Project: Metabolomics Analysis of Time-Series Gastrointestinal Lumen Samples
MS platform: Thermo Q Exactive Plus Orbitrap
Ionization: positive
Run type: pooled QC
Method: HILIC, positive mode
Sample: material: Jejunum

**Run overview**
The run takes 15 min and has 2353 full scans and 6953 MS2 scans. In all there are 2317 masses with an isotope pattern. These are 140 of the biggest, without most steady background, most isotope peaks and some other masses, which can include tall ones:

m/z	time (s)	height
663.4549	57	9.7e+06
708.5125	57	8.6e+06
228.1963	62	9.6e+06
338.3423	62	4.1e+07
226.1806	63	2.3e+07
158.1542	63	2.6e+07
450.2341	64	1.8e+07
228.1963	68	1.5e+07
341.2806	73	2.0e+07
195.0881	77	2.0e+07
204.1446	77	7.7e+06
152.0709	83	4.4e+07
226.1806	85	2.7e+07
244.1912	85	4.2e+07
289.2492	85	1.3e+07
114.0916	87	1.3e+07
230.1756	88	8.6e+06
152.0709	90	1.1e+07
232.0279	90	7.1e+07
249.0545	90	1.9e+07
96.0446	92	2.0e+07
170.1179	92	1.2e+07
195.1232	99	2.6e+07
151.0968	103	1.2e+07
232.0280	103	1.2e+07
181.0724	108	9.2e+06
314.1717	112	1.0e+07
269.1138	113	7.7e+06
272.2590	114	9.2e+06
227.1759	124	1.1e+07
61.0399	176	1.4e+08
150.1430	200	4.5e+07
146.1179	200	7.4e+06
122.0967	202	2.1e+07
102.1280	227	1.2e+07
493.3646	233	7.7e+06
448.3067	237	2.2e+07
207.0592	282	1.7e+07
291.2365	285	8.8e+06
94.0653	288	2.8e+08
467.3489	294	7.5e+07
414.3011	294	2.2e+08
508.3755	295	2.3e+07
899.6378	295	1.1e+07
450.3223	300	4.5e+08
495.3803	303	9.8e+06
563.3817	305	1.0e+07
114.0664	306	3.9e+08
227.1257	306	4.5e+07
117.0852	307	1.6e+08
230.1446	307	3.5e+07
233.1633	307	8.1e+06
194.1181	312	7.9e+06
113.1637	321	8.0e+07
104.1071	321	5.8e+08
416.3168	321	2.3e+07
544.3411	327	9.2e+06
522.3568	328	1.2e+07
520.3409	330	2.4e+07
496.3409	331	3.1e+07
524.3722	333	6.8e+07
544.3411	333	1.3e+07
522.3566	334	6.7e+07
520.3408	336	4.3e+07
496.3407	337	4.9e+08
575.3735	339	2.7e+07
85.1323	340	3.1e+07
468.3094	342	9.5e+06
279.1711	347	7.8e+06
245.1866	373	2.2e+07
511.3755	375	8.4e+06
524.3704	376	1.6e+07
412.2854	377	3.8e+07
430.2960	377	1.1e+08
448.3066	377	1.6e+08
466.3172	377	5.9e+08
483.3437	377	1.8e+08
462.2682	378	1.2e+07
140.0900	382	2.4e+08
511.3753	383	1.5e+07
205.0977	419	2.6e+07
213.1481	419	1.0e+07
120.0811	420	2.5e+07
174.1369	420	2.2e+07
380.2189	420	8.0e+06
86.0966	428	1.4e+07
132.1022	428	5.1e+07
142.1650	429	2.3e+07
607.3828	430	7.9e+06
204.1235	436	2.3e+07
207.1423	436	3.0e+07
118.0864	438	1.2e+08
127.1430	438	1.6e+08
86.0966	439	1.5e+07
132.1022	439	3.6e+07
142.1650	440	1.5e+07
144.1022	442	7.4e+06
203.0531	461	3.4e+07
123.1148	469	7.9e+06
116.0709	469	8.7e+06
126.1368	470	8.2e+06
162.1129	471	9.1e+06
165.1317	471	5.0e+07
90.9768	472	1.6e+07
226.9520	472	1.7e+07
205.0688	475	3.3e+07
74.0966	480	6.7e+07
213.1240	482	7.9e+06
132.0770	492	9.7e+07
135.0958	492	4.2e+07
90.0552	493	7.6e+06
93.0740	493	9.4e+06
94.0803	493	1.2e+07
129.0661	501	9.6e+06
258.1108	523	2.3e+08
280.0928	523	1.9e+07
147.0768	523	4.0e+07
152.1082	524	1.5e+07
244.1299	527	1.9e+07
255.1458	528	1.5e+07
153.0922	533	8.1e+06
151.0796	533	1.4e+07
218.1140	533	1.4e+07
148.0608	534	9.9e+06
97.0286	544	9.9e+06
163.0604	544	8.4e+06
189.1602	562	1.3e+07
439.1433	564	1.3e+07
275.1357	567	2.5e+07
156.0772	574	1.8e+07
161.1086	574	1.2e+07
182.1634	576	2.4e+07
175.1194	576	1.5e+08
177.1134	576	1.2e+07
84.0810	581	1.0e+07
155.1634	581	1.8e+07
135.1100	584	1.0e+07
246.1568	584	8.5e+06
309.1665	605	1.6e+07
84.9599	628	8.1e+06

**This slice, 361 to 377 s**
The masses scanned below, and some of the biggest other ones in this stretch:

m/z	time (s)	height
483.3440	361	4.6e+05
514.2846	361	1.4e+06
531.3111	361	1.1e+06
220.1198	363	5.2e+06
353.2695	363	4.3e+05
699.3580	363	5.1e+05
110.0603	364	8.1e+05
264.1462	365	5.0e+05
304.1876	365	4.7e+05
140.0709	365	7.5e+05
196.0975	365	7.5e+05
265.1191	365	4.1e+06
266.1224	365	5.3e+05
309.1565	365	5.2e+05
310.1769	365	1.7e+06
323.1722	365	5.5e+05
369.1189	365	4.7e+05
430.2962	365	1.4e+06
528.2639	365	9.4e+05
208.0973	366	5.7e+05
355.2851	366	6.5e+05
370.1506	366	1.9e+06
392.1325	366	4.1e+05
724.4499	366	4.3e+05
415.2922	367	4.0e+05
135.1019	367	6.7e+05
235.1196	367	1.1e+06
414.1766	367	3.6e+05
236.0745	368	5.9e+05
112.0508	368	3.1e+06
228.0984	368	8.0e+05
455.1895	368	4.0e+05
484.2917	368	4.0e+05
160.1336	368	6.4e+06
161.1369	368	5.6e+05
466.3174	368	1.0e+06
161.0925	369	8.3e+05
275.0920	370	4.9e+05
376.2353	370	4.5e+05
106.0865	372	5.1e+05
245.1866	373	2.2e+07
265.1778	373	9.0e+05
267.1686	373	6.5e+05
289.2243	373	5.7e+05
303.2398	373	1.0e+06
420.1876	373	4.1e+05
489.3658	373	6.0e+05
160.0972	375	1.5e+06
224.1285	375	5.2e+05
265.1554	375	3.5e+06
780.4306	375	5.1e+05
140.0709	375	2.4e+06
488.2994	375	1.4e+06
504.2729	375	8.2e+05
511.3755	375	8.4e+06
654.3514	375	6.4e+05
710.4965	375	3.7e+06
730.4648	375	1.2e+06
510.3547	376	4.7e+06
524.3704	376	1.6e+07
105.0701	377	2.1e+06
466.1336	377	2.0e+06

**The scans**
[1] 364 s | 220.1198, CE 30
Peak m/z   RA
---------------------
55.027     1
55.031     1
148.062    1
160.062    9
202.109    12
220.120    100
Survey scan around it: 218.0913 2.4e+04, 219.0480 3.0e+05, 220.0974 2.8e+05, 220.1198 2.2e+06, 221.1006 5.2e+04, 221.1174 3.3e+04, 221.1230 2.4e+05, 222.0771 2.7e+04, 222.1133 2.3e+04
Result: [M+H]+ of C10H13N5O; a weak lead is Zeatin, CC(=CCNc1nc[nH]c2ncnc1-2)CO or something close to it. Confidence 0.52. Likely class: Imidazopyrimidines.
Peak assignments:
- 148.062 = C6H6N5+
- 160.062 = C7H6N5+
- 202.109 = C10H12N5+
- 220.120 = precursor
Possible structures for C10H13N5O [M+H]+ (probability):
- Zeatin, CC(=CCNc1nc[nH]c2ncnc1-2)CO (47%)
- CC1(CCc2nc(N)c3[nH]cnc3n2)CO1 (in silico) (3%)
- none of these (50%)

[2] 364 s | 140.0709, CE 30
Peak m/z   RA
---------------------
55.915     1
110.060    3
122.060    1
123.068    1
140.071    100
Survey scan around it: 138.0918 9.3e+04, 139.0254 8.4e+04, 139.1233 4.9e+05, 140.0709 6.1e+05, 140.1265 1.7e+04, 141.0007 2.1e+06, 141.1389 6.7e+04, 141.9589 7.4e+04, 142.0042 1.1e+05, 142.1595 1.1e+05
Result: C7H10NO2+; most likely C7H9NO2 as [M+H]+. No structure assigned. Confidence 0.82. Likely class: Pyridines and derivatives.
Peak assignments:
- 110.060 = C6H8NO+
- 122.060 = C7H8NO+
- 123.068 = C7H9NO+•
- 140.071 = precursor

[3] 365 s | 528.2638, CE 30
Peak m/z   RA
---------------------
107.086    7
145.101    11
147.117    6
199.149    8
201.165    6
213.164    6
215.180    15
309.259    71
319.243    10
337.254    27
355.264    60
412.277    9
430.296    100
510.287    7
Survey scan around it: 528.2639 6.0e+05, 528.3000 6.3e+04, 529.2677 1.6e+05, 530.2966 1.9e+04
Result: C26H42NO8S+; most likely C26H41NO8S as [M+H]+. No structure assigned. Confidence 0.81. Likely class: Steroids and steroid derivatives.
Peak assignments:
- 107.086 = C8H11+
- 145.101 = C11H13+
- 147.117 = C11H15+
- 199.149 = C15H19+
- 201.165 = C15H21+
- 213.164 = C16H21+
- 215.180 = C16H23+
- 309.259 = C23H33+
- 319.243 = C24H31+
- 337.254 = C24H33O+
- 355.264 = C24H35O2+
- 430.296 = C26H40NO4+
Possible structures for C26H41NO8S [M+H]+ (probability):
- CC(CCC(=O)NCC(=O)O)C1CCC2C3CCC4CC(OS(=O)(=O)O)CCC4(C)C3CC(=O)C12C (in silico) (12%)
- none of these (88%)

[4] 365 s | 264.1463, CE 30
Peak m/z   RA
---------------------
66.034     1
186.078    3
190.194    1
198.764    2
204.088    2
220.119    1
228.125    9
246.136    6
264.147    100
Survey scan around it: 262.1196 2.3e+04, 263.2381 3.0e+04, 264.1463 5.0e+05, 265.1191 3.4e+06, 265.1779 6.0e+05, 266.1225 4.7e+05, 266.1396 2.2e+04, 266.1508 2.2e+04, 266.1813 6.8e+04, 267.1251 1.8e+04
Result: Neutral losses: H2O to 246.136, 2 H2O to 228.125. By mass alone: 66.034 C4H4N+.

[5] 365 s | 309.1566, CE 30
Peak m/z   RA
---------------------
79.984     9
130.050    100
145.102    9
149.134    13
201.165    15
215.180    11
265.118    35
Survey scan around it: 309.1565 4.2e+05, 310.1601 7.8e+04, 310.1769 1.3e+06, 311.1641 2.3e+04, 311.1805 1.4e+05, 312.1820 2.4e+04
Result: Ion formula probably C14H21N4O4+. This ion alone may not settle the call. Confidence 0.67.
Peak assignments:
- 130.050 = C5H8NO3+
- 145.102 = C11H13+
- 149.134 = C11H17+
- 265.118 = C13H17N2O4+

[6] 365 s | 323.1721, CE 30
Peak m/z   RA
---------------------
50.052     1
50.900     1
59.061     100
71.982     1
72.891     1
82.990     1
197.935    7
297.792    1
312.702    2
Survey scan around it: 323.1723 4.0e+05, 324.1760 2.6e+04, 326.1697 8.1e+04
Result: Ion formula probably C15H23N4O4+. This ion alone may not settle the call. Confidence 0.81.
Peak assignments:
- 59.061 = C2H7N2+

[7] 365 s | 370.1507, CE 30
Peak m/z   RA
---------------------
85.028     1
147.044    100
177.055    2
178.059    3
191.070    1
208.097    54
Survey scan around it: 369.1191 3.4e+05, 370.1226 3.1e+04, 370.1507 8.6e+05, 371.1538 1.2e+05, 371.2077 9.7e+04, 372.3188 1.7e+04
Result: The ion is C17H24NO8+. Confidence 0.97.
Peak assignments:
- 147.044 = C9H7O2+
- 208.097 = C11H14NO3+

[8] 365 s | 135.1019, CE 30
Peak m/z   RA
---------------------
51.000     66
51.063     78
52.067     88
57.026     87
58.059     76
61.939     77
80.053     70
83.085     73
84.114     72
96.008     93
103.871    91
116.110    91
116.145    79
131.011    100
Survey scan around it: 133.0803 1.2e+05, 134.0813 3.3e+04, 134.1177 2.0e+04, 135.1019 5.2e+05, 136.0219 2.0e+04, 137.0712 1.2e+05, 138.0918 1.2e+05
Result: Ion formula probably C6H15O3+. This scan alone may not settle the call. Much of the strong signal is not assigned to this ion.

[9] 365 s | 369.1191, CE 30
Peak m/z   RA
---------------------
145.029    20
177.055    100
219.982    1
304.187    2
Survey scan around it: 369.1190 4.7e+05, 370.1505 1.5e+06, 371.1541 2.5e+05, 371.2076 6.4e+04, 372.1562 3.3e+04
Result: Likely 3-O-Feruloylquinic acid, COc1cc(C=CC(=O)OC2CC(O)(C(=O)O)CC(O)C2O)ccc1O or a close isomer (C17H20O9, [M+H]+). Confidence 0.82.
Peak assignments:
- 145.029 = C9H5O2+
- 177.055 = C10H9O3+
Possible structures for C17H20O9 [M+H]+ (probability):
- 3-O-Feruloylquinic acid, COc1cc(C=CC(=O)OC2CC(O)(C(=O)O)CC(O)C2O)ccc1O (21%)
- none of these (79%)

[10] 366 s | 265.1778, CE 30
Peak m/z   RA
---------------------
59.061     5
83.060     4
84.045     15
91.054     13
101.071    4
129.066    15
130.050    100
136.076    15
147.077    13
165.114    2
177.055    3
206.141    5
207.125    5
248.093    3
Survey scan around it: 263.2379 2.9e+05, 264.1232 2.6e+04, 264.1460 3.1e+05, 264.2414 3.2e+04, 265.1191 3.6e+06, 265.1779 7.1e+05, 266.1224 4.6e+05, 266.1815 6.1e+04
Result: Ion formula probably C12H21N6O+. This ion alone may not settle the call. Much of the strong signal is not assigned to this ion. The spectrum may be mixed.

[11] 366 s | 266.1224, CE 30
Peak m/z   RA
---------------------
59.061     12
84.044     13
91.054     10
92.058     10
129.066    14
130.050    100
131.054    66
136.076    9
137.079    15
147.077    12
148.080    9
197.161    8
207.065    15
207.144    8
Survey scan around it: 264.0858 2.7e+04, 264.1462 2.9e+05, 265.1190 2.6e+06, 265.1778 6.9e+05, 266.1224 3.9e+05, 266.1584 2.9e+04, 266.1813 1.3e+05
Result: Likely Phenylacetylglutamine, NC(=O)CCC(NC(=O)Cc1ccccc1)C(=O)O (C13H16N2O4, [M+H]+). Confidence 0.77. Likely class: Carboxylic acids and derivatives. The selected precursor is its M+1 isotope peak.

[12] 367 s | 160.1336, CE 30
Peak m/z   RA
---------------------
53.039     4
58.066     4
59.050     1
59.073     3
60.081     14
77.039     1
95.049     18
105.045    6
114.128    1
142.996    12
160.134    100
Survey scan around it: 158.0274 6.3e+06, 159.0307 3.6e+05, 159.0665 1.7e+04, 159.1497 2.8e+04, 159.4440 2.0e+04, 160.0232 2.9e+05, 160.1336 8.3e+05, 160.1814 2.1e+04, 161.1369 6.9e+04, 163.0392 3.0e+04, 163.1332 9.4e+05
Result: The ion is C8H18NO2+.

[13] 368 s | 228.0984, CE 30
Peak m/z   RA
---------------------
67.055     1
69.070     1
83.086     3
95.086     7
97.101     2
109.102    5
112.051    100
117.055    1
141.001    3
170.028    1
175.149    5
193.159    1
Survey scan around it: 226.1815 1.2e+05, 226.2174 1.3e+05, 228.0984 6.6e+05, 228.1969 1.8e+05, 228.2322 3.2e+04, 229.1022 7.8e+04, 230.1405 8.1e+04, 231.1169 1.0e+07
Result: Likely Deoxycytidine, N=c1ccn(C2CC(O)C(CO)O2)c(O)n1 (C9H13N3O4, [M+H]+). Confidence 0.81. Likely class: Pyrimidine nucleosides.
Peak assignments:
- 95.086 = C7H11+
- 109.102 = C8H13+
- 112.051 = C4H6N3O+ (piece *n1ccc(=N)nc1O)
Possible structures for C9H13N3O4 [M+H]+ (probability):
- Deoxycytidine, N=c1ccn(C2CC(O)C(CO)O2)c(O)n1 (81%)
- none of these (19%)

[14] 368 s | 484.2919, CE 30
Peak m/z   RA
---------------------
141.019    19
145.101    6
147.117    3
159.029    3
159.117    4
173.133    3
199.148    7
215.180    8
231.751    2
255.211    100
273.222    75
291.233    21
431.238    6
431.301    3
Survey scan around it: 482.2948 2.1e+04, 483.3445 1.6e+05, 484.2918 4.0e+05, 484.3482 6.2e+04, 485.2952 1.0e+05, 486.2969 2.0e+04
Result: Likely Androsterone glucuronide, CC12CCC3C(CCC4CC(OC5OC(C(=O)O)C(O)C(O)C5O)CCC43C)C1CCC2=O or a close isomer (C25H38O8, [M+NH4]+). Confidence 0.74.
Peak assignments:
- 141.019 = C6H5O4+
- 145.101 = C11H13+
- 199.148 = C15H19+
- 215.180 = C16H23+
- 255.211 = C19H27+
- 273.222 = C19H29O+
- 291.233 = C19H31O2+

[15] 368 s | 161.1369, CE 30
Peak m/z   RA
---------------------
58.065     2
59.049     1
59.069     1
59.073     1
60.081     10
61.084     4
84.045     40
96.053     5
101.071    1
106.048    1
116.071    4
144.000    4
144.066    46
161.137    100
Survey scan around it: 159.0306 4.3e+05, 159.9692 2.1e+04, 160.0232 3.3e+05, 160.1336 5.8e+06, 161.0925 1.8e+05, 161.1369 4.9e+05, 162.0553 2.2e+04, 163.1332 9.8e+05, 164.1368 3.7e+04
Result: The ion is C8H18NO2+. The selected precursor is its M+1 isotope peak.

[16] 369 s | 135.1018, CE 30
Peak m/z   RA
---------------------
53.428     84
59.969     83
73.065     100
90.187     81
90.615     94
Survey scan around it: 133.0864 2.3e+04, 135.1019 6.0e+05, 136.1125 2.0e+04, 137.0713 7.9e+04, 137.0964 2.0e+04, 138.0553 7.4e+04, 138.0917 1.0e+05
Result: The ion is C6H15O3+. This scan alone may not settle the call. Much of the strong signal is not assigned to this ion.

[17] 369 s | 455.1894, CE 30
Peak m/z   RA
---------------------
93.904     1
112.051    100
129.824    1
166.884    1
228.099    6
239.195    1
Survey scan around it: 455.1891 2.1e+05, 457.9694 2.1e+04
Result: Appears at about the same time as scan 13, and together they fit one molecule, C9H13N3O4, as [M+H]+ there and [2M+H]+ here. Likely Deoxycytidine, N=c1ccn(C2CC(O)C(CO)O2)c(O)n1 (C9H13N3O4, [2M+H]+). Confidence 0.74. Likely class: Pyrimidine nucleosides. This ion alone may not settle the call.
Peak assignments:
- 112.051 = C4H6N3O+ (piece *n1ccc(=N)nc1O)
- 228.099 = C9H14N3O4+

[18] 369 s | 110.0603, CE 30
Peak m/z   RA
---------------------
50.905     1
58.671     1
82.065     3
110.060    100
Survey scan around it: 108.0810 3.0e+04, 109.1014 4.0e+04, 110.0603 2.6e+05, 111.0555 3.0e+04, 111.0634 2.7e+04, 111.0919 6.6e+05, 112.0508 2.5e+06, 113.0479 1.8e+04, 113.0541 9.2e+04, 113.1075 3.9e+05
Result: C6H8NO+; most likely C6H7NO as [M+H]+. No structure assigned. This scan alone may not settle the call. Confidence 0.80.
Peak assignments:
- 82.065 = C5H8N+
- 110.060 = precursor
Possible structures for C6H7NO [M+H]+ (probability):
- Cn1cccc1C=O (38%)
- 3-Hydroxy-2-methylpyridine, Cc1ncccc1O (6%)
- 6-Methyl-3-hydroxypyridine, Cc1ccc(O)cn1 (4%)
- none of these (52%)

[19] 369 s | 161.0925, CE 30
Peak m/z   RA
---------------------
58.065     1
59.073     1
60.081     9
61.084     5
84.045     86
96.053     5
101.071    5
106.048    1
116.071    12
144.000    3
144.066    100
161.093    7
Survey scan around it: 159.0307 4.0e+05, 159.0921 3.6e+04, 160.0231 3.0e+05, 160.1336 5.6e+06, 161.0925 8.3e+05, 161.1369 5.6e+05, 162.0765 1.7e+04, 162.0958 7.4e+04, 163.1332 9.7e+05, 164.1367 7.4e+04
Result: The ion is C6H13N2O3+. Confidence 1.00. Likely class: Carboxylic acids and derivatives.
Peak assignments:
- 60.081 = C3H10N+
- 84.045 = C4H6NO+
- 101.071 = C4H9N2O+
- 116.071 = C5H10NO2+
- 144.066 = C6H10NO3+
- 161.093 = precursor

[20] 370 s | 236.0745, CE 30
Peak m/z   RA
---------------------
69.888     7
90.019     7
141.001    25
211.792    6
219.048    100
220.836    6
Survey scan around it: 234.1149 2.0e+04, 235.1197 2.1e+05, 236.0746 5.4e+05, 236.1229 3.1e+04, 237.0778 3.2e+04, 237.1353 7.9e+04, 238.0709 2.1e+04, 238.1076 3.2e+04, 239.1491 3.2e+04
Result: Ion formula probably C12H14NO2S+. Confidence 0.77.
Peak assignments:
- 141.001 = C6H5O2S+
- 219.048 = C12H11O2S+

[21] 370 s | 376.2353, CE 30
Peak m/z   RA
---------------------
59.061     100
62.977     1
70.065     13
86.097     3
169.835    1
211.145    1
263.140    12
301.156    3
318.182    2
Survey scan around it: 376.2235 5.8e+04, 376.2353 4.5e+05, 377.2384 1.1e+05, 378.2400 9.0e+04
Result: Candidate ion formulas, none certain: C19H30N5O3+, score 0.79. If right, neutral C19H29N5O3, [M+H]+. If C19H30N5O3+: assigned ions: 263.140 C14H19N2O3+, 70.065 C4H8N+, 59.061 C2H7N2+.

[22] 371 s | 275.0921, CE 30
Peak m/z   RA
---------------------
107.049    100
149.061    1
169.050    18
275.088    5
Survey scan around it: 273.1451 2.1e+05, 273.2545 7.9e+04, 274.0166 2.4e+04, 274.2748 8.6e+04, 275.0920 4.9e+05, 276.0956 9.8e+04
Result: [M+H]+ of C15H14O5: phloretin, O=C(CCc1ccc(O)cc1)c1c(O)cc(O)cc1O. Confidence 0.94.
Peak assignments:
- 107.049 = C7H7O+ hydroxybenzyl
- 169.050 = C8H9O4+ (piece *CC(=O)c1c(O)cc(O)cc1O)
Possible structures for C15H14O5 [M+H]+ (probability):
- phloretin, O=C(CCc1ccc(O)cc1)c1c(O)cc(O)cc1O (94%)
- none of these (6%)

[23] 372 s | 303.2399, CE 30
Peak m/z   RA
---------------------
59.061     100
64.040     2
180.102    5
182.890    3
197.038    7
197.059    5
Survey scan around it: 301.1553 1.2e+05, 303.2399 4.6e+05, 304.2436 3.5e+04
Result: Candidate ion formulas, none certain: C14H31N4O3+, score 0.22. By mass alone: 59.061 C2H7N2+.

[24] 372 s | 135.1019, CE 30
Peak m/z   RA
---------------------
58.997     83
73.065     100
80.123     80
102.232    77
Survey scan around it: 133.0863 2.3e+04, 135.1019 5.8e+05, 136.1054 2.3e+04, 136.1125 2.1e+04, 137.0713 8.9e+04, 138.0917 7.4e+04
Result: The ion is C6H15O3+. This scan alone may not settle the call. Much of the strong signal is not assigned to this ion.

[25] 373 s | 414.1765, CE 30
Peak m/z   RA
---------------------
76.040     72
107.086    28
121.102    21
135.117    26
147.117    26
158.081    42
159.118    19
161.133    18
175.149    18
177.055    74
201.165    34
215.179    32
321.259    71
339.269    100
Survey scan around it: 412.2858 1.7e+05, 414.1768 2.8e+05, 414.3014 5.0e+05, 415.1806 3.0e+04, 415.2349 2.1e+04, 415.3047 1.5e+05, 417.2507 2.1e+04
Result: Ion formula probably C19H28NO9+. This scan alone may not settle the call. Confidence 0.78. The spectrum may be mixed.
Peak assignments:
- 107.086 = C8H11+
- 121.102 = C9H13+
- 135.117 = C10H15+
- 147.117 = C11H15+
- 158.081 = C7H12NO3+
- 159.118 = C12H15+
- 161.133 = C12H17+
- 175.149 = C13H19+
- 177.055 = C10H9O3+
- 201.165 = C15H21+
- 215.179 = C16H23+

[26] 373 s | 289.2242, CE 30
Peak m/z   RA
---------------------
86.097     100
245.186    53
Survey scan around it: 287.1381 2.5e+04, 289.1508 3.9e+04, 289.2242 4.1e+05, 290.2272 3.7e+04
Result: Ion formula probably C13H29N4O3+. Confidence 0.54. Likely class: Carboxylic acids and derivatives.
Peak assignments:
- 86.097 = C5H12N+
- 245.186 = C12H25N2O3+

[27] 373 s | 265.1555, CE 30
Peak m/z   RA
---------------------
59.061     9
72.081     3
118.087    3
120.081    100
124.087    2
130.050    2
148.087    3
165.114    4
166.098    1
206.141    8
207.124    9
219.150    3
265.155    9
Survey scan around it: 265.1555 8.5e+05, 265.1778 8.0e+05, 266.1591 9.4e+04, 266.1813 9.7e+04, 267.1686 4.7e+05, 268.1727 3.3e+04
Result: Likely Phenylalanylvaline, CC(C)C(NC(=O)C(N)Cc1ccccc1)C(=O)O or a close isomer (C14H20N2O3, [M+H]+). Confidence 0.78. Likely class: Carboxylic acids and derivatives. The spectrum may be mixed.
Peak assignments:
- 59.061 = C2H7N2+
- 120.081 = C8H10N+
- 265.155 = precursor

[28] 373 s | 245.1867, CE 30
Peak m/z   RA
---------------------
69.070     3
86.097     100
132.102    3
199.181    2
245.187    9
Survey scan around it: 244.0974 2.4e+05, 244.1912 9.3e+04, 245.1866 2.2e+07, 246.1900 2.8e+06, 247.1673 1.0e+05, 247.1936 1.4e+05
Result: C12H25N2O3+; most likely C12H24N2O3 as [M+H]+. No structure assigned. Confidence 1.00.
Peak assignments:
- 86.097 = C5H12N+
- 245.187 = precursor
Possible structures for C12H24N2O3 [M+H]+ (probability):
- Isoleucylisoleucine, CCC(C)C(N)C(=O)NC(C(=O)O)C(C)CC (6%)
- Leucylleucine, CC(C)CC(N)C(=O)NC(CC(C)C)C(=O)O (5%)
- H-Leu-Ile-OH, CCC(C)C(NC(=O)C(N)CC(C)C)C(=O)O (5%)
- H-Ile-Leu-OH, CCC(C)C(N)C(=O)NC(CC(C)C)C(=O)O (4%)
- none of these (80%)

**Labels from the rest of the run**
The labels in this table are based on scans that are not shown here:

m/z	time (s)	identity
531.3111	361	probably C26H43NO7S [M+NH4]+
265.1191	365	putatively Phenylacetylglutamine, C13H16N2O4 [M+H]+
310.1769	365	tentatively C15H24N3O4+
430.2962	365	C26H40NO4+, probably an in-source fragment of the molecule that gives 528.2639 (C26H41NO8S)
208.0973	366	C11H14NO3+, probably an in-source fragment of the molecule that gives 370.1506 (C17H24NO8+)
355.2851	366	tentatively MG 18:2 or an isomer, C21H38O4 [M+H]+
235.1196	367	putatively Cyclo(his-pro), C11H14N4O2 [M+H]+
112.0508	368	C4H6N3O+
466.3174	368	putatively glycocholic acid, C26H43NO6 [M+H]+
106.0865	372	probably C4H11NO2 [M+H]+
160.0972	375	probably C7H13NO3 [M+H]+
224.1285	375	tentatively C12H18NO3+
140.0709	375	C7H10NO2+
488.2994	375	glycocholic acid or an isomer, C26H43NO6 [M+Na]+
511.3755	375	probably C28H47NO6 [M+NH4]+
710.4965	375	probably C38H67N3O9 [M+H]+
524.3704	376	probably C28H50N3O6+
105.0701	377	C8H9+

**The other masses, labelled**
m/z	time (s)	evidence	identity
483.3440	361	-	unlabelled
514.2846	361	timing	probably [M+H]+ of the molecule that gives 531.3111 (C26H43NO7S)
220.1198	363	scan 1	tentatively Zeatin or an isomer, C10H13N5O [M+H]+
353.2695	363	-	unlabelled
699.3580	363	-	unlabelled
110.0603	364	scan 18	probably C6H7NO [M+H]+
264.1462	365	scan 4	unlabelled
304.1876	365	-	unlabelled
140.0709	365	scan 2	probably C7H9NO2 [M+H]+
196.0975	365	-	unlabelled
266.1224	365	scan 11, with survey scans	probably an isotope peak of 265.1191
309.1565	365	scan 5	tentatively C14H21N4O4+
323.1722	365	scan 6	tentatively C15H23N4O4+
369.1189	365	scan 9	likely 3-O-Feruloylquinic acid or an isomer, C17H20O9 [M+H]+
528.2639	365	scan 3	probably C26H41NO8S [M+H]+
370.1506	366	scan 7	C17H24NO8+
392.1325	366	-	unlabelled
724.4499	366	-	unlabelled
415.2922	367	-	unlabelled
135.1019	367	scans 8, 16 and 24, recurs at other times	tentatively C6H15O3+ (the spectrum may be mixed) (perhaps background, or a peak's tail)
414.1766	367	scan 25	tentatively C19H28NO9+ (the spectrum may be mixed)
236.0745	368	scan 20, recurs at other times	tentatively C12H14NO2S+ (perhaps background, or a peak's tail)
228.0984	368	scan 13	likely Deoxycytidine, C9H13N3O4 [M+H]+
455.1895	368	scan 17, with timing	probably [2M+H]+ of the molecule that gives 228.0984 (likely Deoxycytidine)
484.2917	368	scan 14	likely Androsterone glucuronide or an isomer, C25H38O8 [M+NH4]+
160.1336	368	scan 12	probably C8H18NO2+
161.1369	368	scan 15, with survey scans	probably an isotope peak of 160.1336
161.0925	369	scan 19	C6H13N2O3+
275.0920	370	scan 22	phloretin, C15H14O5 [M+H]+
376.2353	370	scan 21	unlabelled
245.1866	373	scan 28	probably C12H24N2O3 [M+H]+
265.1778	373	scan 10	tentatively C12H21N6O+ (the spectrum may be mixed)
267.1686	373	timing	probably [M+Na]+ of the molecule that gives 245.1866 (C12H24N2O3)
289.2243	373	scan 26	tentatively C13H29N4O3+
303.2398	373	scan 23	unlabelled
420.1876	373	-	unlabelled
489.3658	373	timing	probably [2M+H]+ of the molecule that gives 245.1866 (C12H24N2O3)
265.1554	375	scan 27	likely Phenylalanylvaline or an isomer, C14H20N2O3 [M+H]+ (the spectrum may be mixed)
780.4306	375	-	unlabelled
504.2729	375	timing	probably [M+K]+ of the molecule that gives 488.2994 (glycocholic acid or an isomer)
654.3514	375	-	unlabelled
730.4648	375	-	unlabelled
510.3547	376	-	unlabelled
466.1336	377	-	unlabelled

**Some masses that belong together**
- At 361 s, 2 masses probably come from one molecule, C26H43NO7S: 531.3111 [M+NH4]+ and 514.2846 [M+H]+.
- At 365 s, 2 masses probably come from one molecule, C26H41NO8S: 528.2639 [M+H]+ and 430.2962 fragment.
- At 368 s, 2 masses probably come from one molecule, likely Deoxycytidine (C9H13N3O4): 228.0984 [M+H]+ and 455.1895 [2M+H]+.
- At 373 s, 3 masses probably come from one molecule, C12H24N2O3: 245.1866 [M+H]+, 267.1686 [M+Na]+ and 489.3658 [2M+H]+.
- At 375 s, 2 masses probably come from one molecule, glycocholic acid or an isomer (C26H43NO6): 488.2994 [M+Na]+ and 504.2729 [M+K]+.